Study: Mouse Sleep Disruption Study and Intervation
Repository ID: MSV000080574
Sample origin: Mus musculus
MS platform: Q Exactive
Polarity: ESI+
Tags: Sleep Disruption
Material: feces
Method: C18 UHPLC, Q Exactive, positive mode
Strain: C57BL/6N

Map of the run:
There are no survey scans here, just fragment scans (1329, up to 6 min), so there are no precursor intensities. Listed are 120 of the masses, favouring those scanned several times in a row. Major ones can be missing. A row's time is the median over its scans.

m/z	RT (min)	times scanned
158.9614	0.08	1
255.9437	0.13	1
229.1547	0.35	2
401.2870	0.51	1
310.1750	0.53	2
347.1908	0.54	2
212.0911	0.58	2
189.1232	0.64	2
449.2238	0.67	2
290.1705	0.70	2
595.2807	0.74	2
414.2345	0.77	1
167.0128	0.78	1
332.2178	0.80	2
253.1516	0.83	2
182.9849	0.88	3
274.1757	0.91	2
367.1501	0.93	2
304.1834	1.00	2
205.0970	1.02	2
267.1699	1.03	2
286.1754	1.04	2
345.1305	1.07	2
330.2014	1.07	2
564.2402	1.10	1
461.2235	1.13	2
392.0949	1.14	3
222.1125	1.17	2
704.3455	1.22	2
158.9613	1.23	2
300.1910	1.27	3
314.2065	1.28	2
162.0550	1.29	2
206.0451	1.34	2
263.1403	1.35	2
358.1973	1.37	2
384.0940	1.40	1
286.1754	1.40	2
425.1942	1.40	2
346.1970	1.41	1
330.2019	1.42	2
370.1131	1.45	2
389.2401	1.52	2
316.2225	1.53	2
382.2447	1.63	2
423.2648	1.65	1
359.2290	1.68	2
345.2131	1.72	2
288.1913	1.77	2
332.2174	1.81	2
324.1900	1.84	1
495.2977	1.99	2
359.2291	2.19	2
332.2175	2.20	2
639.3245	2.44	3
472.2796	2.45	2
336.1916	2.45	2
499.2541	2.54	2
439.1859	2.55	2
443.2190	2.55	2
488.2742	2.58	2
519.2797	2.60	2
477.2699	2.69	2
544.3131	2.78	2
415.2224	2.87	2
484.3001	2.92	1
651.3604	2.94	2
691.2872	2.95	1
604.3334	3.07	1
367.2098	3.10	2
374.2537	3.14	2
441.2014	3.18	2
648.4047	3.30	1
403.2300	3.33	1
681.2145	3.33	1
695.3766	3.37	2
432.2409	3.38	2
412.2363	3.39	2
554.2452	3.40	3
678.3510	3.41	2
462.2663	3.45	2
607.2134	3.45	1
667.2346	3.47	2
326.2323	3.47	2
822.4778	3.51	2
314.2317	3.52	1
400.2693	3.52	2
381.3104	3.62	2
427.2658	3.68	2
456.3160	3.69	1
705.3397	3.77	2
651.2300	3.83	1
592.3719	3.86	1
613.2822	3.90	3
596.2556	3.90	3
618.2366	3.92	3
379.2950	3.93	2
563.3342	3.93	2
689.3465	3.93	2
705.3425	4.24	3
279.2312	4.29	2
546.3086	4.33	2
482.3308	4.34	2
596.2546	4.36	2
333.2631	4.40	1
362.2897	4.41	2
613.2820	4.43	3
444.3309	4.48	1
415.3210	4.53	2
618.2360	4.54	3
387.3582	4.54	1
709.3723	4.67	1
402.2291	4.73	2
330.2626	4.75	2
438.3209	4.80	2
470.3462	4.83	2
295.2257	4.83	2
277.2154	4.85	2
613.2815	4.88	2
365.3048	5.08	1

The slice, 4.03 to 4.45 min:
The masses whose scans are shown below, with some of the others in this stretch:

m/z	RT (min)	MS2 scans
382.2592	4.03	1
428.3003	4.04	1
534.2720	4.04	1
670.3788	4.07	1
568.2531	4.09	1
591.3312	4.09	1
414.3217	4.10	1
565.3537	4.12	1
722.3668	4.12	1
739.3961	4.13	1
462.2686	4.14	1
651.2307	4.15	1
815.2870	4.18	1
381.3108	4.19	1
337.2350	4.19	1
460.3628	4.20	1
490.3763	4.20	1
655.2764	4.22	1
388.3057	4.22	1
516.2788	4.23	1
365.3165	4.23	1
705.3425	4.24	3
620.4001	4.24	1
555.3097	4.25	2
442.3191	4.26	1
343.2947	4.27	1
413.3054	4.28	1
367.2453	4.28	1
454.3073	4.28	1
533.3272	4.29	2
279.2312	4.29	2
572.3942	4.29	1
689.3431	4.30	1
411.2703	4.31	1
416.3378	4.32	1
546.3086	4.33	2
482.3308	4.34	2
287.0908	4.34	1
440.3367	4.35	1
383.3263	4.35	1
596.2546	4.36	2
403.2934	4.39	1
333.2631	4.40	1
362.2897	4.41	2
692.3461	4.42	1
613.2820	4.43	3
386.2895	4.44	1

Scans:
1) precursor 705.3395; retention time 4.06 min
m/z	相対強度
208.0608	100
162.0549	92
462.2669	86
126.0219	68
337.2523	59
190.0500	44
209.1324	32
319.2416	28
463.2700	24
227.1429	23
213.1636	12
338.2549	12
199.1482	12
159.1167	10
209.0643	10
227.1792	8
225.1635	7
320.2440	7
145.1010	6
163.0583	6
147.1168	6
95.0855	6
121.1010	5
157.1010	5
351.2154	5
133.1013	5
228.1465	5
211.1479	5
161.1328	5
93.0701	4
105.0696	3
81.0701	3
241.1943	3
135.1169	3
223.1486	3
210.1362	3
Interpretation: Low-mass fragments fit 159.1167 C12H15+, 157.1010 C12H13+, 147.1168 C11H15+, 145.1010 C11H13+, 121.1010 C9H13+, 95.0855 C7H11+. No formula scored well. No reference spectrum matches.

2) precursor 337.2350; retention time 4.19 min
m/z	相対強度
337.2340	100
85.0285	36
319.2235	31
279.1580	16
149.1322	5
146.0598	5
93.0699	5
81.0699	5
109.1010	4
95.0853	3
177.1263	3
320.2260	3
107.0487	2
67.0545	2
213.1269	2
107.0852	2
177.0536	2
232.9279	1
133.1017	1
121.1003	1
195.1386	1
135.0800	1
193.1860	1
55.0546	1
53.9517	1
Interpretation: Mass differences fit H2O to 319.2235. Low-mass fragments fit 149.1322 C11H17+, 109.1010 C8H13+, 107.0852 C8H11+, 95.0853 C7H11+, 93.0699 C7H9+, 85.0285 C4H5O2+, 81.0699 C6H9+, 67.0545 C5H7+. Ranked ion formulas (unconfirmed): C18H34NaO4+ 0.17. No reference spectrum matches.

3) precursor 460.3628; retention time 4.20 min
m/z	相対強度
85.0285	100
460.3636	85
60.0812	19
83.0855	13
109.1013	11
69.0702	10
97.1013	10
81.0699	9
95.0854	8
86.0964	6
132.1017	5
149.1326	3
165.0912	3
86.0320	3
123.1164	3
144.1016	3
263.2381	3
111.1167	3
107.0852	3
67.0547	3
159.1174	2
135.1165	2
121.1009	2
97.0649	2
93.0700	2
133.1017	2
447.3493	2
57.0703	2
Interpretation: Level 3: CAR 18:0;O2 | C25H49NO6 | [M+H]+.
Annotated peaks: 460.3636 C25H50NO6+ precursor; 132.1017 C6H14NO2+; 109.1013 C8H13+; 97.1013 C7H13+; 95.0854 C7H11+; 86.0964 C5H12N+; 85.0285 C4H5O2+; 83.0855 C6H11+; 81.0699 C6H9+; 69.0702 C5H9+; 60.0812 C3H10N+

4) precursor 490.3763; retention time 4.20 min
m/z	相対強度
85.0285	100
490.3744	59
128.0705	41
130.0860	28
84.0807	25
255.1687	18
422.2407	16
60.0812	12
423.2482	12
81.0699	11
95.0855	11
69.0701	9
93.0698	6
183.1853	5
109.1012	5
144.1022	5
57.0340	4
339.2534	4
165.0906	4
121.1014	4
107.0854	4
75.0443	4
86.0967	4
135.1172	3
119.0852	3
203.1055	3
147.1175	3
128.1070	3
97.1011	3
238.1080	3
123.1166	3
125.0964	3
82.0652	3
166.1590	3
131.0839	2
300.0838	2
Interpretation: Low-mass fragments fit 109.1012 C8H13+, 95.0855 C7H11+, 93.0698 C7H9+, 85.0285 C4H5O2+, 84.0807 C5H10N+, 81.0699 C6H9+, 69.0701 C5H9+, 60.0812 C3H10N+. No formula scored well. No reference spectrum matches.

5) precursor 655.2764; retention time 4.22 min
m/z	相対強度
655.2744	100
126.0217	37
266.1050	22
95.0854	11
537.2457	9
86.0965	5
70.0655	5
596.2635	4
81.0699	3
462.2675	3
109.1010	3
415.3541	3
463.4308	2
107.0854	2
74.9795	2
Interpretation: Ion formula probably C36H39N4O8+. A better scan would help confirm this. Confidence 0.74.
Annotated peaks: 655.2744 C36H39N4O8+ precursor; 266.1050 C16H14N2O2+•; 109.1010 C8H13+; 107.0854 C8H11+; 95.0854 C7H11+; 86.0965 C5H12N+; 81.0699 C6H9+; 70.0655 C4H8N+

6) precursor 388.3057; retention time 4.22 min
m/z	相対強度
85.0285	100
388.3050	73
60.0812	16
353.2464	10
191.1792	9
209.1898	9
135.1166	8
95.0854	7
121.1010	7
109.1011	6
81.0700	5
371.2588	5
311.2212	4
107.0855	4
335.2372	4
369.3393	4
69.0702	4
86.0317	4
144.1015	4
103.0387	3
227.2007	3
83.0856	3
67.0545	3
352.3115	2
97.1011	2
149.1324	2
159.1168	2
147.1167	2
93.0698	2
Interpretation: acylcarnitine; CAR 14:0;O; C21H41NO5; [M+H]+.
Annotated peaks: 388.3050 C21H42NO5+ precursor; 311.2212 C18H31O4+; 209.1898 C14H25O+; 191.1792 C14H23+; 135.1166 C10H15+; 121.1010 C9H13+; 109.1011 C8H13+; 107.0855 C8H11+; 95.0854 C7H11+; 85.0285 C4H5O2+; 81.0700 C6H9+; 60.0812 C3H10N+

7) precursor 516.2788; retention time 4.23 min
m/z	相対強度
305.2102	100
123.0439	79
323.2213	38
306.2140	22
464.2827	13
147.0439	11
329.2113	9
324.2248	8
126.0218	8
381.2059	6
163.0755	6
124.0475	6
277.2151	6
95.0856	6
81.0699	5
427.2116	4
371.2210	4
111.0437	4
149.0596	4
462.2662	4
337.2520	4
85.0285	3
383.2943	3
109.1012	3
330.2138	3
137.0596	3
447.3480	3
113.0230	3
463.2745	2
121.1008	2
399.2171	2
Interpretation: Likely formula C25H38O10 ([M+NH4]+, ion C25H42NO10+). Confidence 0.94.
Annotated peaks: 427.2116 C25H31O6+; 381.2059 C24H29O4+; 371.2210 C23H31O4+; 323.2213 C19H31O4+; 305.2102 C19H29O3+; 277.2151 C18H29O2+; 163.0755 C10H11O2+; 147.0439 C9H7O2+; 123.0439 C7H7O2+; 111.0437 C6H7O2+; 95.0856 C7H11+; 81.0699 C6H9+

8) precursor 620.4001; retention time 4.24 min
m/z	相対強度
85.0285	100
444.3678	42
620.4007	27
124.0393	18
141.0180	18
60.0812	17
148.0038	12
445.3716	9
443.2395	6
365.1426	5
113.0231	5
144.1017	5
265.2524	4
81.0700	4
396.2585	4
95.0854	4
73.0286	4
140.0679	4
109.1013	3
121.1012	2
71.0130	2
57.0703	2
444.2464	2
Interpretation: Mass differences fit C6H8O6 to 444.3678. Low-mass fragments fit 85.0285 C4H5O2+, 60.0812 C3H10N+. No formula scored well. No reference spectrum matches.

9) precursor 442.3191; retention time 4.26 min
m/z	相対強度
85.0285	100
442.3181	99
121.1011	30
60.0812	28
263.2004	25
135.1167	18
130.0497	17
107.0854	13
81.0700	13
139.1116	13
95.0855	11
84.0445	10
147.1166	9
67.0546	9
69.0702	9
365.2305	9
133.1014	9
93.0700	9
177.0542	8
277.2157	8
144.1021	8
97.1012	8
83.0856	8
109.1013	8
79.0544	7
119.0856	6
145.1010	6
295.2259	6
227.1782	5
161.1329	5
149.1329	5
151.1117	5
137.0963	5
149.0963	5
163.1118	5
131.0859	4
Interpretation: A weak lead: CAR 17:2;O2, C24H43NO6, [M+H]+. Confidence 0.66.
Annotated peaks: 442.3181 C24H44NO6+ precursor; 365.2305 C21H33O5+; 295.2259 C18H31O3+; 277.2157 C18H29O2+; 263.2004 C17H27O2+; 227.1782 C17H23+; 177.0542 C10H9O3+; 163.1118 C11H15O+; 161.1329 C12H17+; 151.1117 C10H15O+; 149.1329 C11H17+; 149.0963 C10H13O+; 147.1166 C11H15+; 145.1010 C11H13+; 144.1021 C7H14NO2+; 139.1116 C9H15O+; 137.0963 C9H13O+; 135.1167 C10H15+; 133.1014 C10H13+; 131.0859 C10H11+; 130.0497 C5H8NO3+; 121.1011 C9H13+; 119.0856 C9H11+; 109.1013 C8H13+; 107.0854 C8H11+; 97.1012 C7H13+; 95.0855 C7H11+; 93.0700 C7H9+; 85.0285 C4H5O2+; 84.0445 C4H6NO+; 83.0856 C6H11+; 81.0700 C6H9+; 79.0544 C6H7+; 69.0702 C5H9+; 67.0546 C5H7+; 60.0812 C3H10N+

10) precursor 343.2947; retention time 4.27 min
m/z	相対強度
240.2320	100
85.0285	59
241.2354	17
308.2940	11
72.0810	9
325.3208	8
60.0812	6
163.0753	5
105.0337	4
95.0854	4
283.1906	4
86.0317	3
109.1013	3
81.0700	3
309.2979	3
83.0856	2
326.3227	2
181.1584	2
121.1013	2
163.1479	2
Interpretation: [M]+ of C19H39N2O3: Lauramidopropyl betaine, CCCCCCCCCCCC(=O)NCCC[N+](C)(C)CC(=O)[O-], or an isomer much like it. Confidence 0.95. Likely class: Carboxylic acids and derivatives.
Annotated peaks: 240.2320 C15H30NO+; 163.0753 C10H11O2+; 105.0337 C7H5O+; 85.0285 C4H5O2+; 72.0810 C4H10N+; 60.0812 C3H10N+

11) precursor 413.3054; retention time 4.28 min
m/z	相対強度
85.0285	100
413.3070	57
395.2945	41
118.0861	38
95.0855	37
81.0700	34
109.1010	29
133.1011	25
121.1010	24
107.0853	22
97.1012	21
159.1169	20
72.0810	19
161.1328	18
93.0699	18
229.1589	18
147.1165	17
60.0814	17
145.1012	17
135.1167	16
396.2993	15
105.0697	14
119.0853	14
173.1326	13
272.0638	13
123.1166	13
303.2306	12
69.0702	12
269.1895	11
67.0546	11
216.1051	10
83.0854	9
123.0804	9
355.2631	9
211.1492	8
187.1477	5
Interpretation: Ion formula probably C27H41O3+. A better scan would help confirm this. Confidence 0.89.
Annotated peaks: 413.3070 C27H41O3+ precursor; 395.2945 C27H39O2+ (loss of H2O); 355.2631 C24H35O2+ (loss of C3H6O); 303.2306 C20H31O2+; 269.1895 C19H25O+; 229.1589 C16H21O+; 211.1492 C16H19+; 187.1477 C14H19+; 173.1326 C13H17+; 161.1328 C12H17+; 159.1169 C12H15+; 147.1165 C11H15+; 145.1012 C11H13+; 135.1167 C10H15+; 133.1011 C10H13+; 123.1166 C9H15+; 123.0804 C8H11O+; 121.1010 C9H13+; 119.0853 C9H11+; 109.1010 C8H13+; 107.0853 C8H11+; 105.0697 C8H9+; 97.1012 C7H13+; 95.0855 C7H11+; 93.0699 C7H9+; 85.0285 C4H5O2+; 83.0854 C6H11+; 81.0700 C6H9+; 69.0702 C5H9+; 67.0546 C5H7+

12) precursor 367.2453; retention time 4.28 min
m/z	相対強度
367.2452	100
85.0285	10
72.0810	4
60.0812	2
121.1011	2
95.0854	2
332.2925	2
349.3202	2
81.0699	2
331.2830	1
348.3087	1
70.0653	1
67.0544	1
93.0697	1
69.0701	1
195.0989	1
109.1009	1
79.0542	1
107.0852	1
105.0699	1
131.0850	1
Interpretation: Low-mass fragments fit 121.1011 C9H13+, 109.1009 C8H13+, 107.0852 C8H11+, 105.0699 C8H9+, 95.0854 C7H11+, 93.0697 C7H9+, 85.0285 C4H5O2+, 81.0699 C6H9+, 79.0542 C6H7+, 72.0810 C4H10N+, 70.0653 C4H8N+, 69.0701 C5H9+, 67.0544 C5H7+, 60.0812 C3H10N+. No formula scored well. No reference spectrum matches.

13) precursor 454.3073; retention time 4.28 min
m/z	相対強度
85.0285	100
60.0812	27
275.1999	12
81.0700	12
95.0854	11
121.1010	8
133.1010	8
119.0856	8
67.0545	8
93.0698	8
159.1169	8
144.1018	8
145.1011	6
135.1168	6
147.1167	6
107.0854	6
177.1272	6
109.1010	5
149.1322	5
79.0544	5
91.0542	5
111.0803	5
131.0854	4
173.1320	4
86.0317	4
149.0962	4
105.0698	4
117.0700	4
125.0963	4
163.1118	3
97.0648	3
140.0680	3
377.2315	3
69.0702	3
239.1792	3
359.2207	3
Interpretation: Low-mass fragments fit 159.1169 C12H15+, 147.1167 C11H15+, 145.1011 C11H13+, 135.1168 C10H15+, 133.1010 C10H13+, 121.1010 C9H13+, 119.0856 C9H11+, 109.1010 C8H13+, 107.0854 C8H11+, 95.0854 C7H11+, 93.0698 C7H9+, 85.0285 C4H5O2+, 81.0700 C6H9+, 67.0545 C5H7+, 60.0812 C3H10N+. Ranked ion formulas (unconfirmed): C25H45NO4P+ 0.21. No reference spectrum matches.

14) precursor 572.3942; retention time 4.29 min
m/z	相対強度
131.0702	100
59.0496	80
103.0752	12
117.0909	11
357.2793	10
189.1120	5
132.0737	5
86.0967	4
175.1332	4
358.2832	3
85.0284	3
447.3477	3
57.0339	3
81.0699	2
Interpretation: Ranked ion formulas (unconfirmed): C34H54NO6+ 0.58. Under C34H54NO6+: fragment formulas: 357.2793 C24H37O2+, 189.1120 C9H17O4+, 131.0702 C6H11O3+, 117.0909 C6H13O2+, 103.0752 C5H11O2+, 59.0496 C3H7O+. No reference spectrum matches.

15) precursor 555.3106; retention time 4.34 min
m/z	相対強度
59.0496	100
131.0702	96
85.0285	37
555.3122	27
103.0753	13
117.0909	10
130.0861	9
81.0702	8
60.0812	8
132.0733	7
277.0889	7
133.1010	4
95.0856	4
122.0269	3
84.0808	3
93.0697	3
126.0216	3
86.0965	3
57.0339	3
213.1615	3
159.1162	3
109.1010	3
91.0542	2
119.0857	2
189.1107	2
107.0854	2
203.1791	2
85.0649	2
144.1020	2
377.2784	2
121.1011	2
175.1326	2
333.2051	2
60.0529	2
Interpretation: Likely formula C27H48O10 ([M+Na]+, ion C27H48NaO10+). A better scan would help confirm this. Confidence 0.72.
Annotated peaks: 555.3122 C27H48NaO10+ precursor; 277.0889 C9H18NaO8+; 131.0702 C6H11O3+; 117.0909 C6H13O2+; 103.0753 C5H11O2+; 85.0285 C4H5O2+; 81.0702 C6H9+; 59.0496 C3H7O+

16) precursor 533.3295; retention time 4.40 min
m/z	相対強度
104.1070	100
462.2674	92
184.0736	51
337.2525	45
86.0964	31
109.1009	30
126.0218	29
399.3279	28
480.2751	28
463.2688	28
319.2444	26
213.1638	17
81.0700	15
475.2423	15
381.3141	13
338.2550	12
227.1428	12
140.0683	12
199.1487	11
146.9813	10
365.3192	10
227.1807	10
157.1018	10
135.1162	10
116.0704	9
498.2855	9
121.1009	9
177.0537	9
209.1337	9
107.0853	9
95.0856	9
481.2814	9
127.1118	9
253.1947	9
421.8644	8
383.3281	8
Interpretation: Elutes with scan 15, and the two masses fit one molecule, C27H48O10, as [M+Na]+ there and [M+H]+ here. From this scan alone: Low-mass fragments fit 157.1018 C12H13+, 135.1162 C10H15+, 121.1009 C9H13+, 116.0704 C5H10NO2+, 109.1009 C8H13+, 107.0853 C8H11+, 104.1070 C5H14NO+, 95.0856 C7H11+, 86.0964 C5H12N+, 81.0700 C6H9+. No formula scored well. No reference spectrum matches.

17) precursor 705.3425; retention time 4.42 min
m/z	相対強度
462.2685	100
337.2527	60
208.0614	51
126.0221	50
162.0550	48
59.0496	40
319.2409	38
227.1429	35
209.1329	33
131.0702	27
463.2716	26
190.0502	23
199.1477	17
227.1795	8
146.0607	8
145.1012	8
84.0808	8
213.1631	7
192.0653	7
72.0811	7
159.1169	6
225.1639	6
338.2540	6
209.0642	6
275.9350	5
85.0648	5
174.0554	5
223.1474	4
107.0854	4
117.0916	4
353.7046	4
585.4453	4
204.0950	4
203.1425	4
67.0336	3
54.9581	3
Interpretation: Low-mass fragments fit 159.1169 C12H15+, 145.1012 C11H13+, 84.0808 C5H10N+, 72.0811 C4H10N+, 59.0496 C3H7O+. No formula scored well. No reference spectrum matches.

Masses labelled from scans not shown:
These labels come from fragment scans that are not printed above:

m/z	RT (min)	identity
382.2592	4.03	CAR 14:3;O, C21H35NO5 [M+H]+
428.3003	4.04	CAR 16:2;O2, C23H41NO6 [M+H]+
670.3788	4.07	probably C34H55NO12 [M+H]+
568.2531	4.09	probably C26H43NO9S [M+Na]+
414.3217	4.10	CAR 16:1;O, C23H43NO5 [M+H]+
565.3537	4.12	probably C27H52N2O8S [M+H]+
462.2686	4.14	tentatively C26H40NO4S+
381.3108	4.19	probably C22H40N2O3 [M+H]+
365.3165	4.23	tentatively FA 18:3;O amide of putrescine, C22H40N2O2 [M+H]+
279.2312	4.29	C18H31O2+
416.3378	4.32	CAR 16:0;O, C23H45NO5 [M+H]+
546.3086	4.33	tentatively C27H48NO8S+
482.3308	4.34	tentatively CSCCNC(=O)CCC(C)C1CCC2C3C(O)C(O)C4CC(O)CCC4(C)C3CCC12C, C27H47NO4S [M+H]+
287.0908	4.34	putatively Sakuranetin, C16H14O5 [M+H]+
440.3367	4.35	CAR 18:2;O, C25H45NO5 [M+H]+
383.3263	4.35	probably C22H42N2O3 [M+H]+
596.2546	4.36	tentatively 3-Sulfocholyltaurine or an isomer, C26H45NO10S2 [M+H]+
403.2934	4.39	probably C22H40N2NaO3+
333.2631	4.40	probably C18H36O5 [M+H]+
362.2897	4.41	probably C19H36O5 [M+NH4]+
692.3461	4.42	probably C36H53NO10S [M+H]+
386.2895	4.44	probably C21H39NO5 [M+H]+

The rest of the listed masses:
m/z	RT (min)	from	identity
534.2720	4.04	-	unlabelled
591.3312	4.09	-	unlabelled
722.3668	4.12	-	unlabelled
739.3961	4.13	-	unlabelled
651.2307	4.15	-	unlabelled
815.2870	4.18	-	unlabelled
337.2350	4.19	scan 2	unlabelled
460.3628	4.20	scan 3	CAR 18:0;O2, C25H49NO6 [M+H]+
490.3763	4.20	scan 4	unlabelled
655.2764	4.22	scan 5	tentatively C36H39N4O8+
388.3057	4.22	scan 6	CAR 14:0;O, C21H41NO5 [M+H]+
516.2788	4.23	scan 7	probably C25H38O10 [M+NH4]+
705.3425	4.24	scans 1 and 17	unlabelled
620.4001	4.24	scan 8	unlabelled
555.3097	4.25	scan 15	probably C27H48O10 [M+Na]+
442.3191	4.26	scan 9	tentatively CAR 17:2;O2, C24H43NO6 [M+H]+
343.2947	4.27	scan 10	Lauramidopropyl betaine or an isomer, C19H39N2O3 [M]+, usually a lab contaminant
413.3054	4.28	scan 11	tentatively C27H41O3+
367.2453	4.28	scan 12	unlabelled
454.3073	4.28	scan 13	unlabelled
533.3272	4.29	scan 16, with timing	probably [M+H]+ of the molecule that gives 555.3097 (C27H48O10)
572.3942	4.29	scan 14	unlabelled
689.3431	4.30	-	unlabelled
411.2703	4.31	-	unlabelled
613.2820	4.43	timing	probably [M+NH4]+ of the molecule that gives 596.2546 (tentatively 3-Sulfocholyltaurine or an isomer)

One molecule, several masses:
- At 4.25 min, 2 masses probably come from one molecule, C27H48O10: 555.3097 [M+Na]+ and 533.3272 [M+H]+.
- At 4.36 min, 2 masses probably come from one molecule, tentatively 3-Sulfocholyltaurine or an isomer (C26H45NO10S2): 596.2546 [M+H]+ and 613.2820 [M+NH4]+.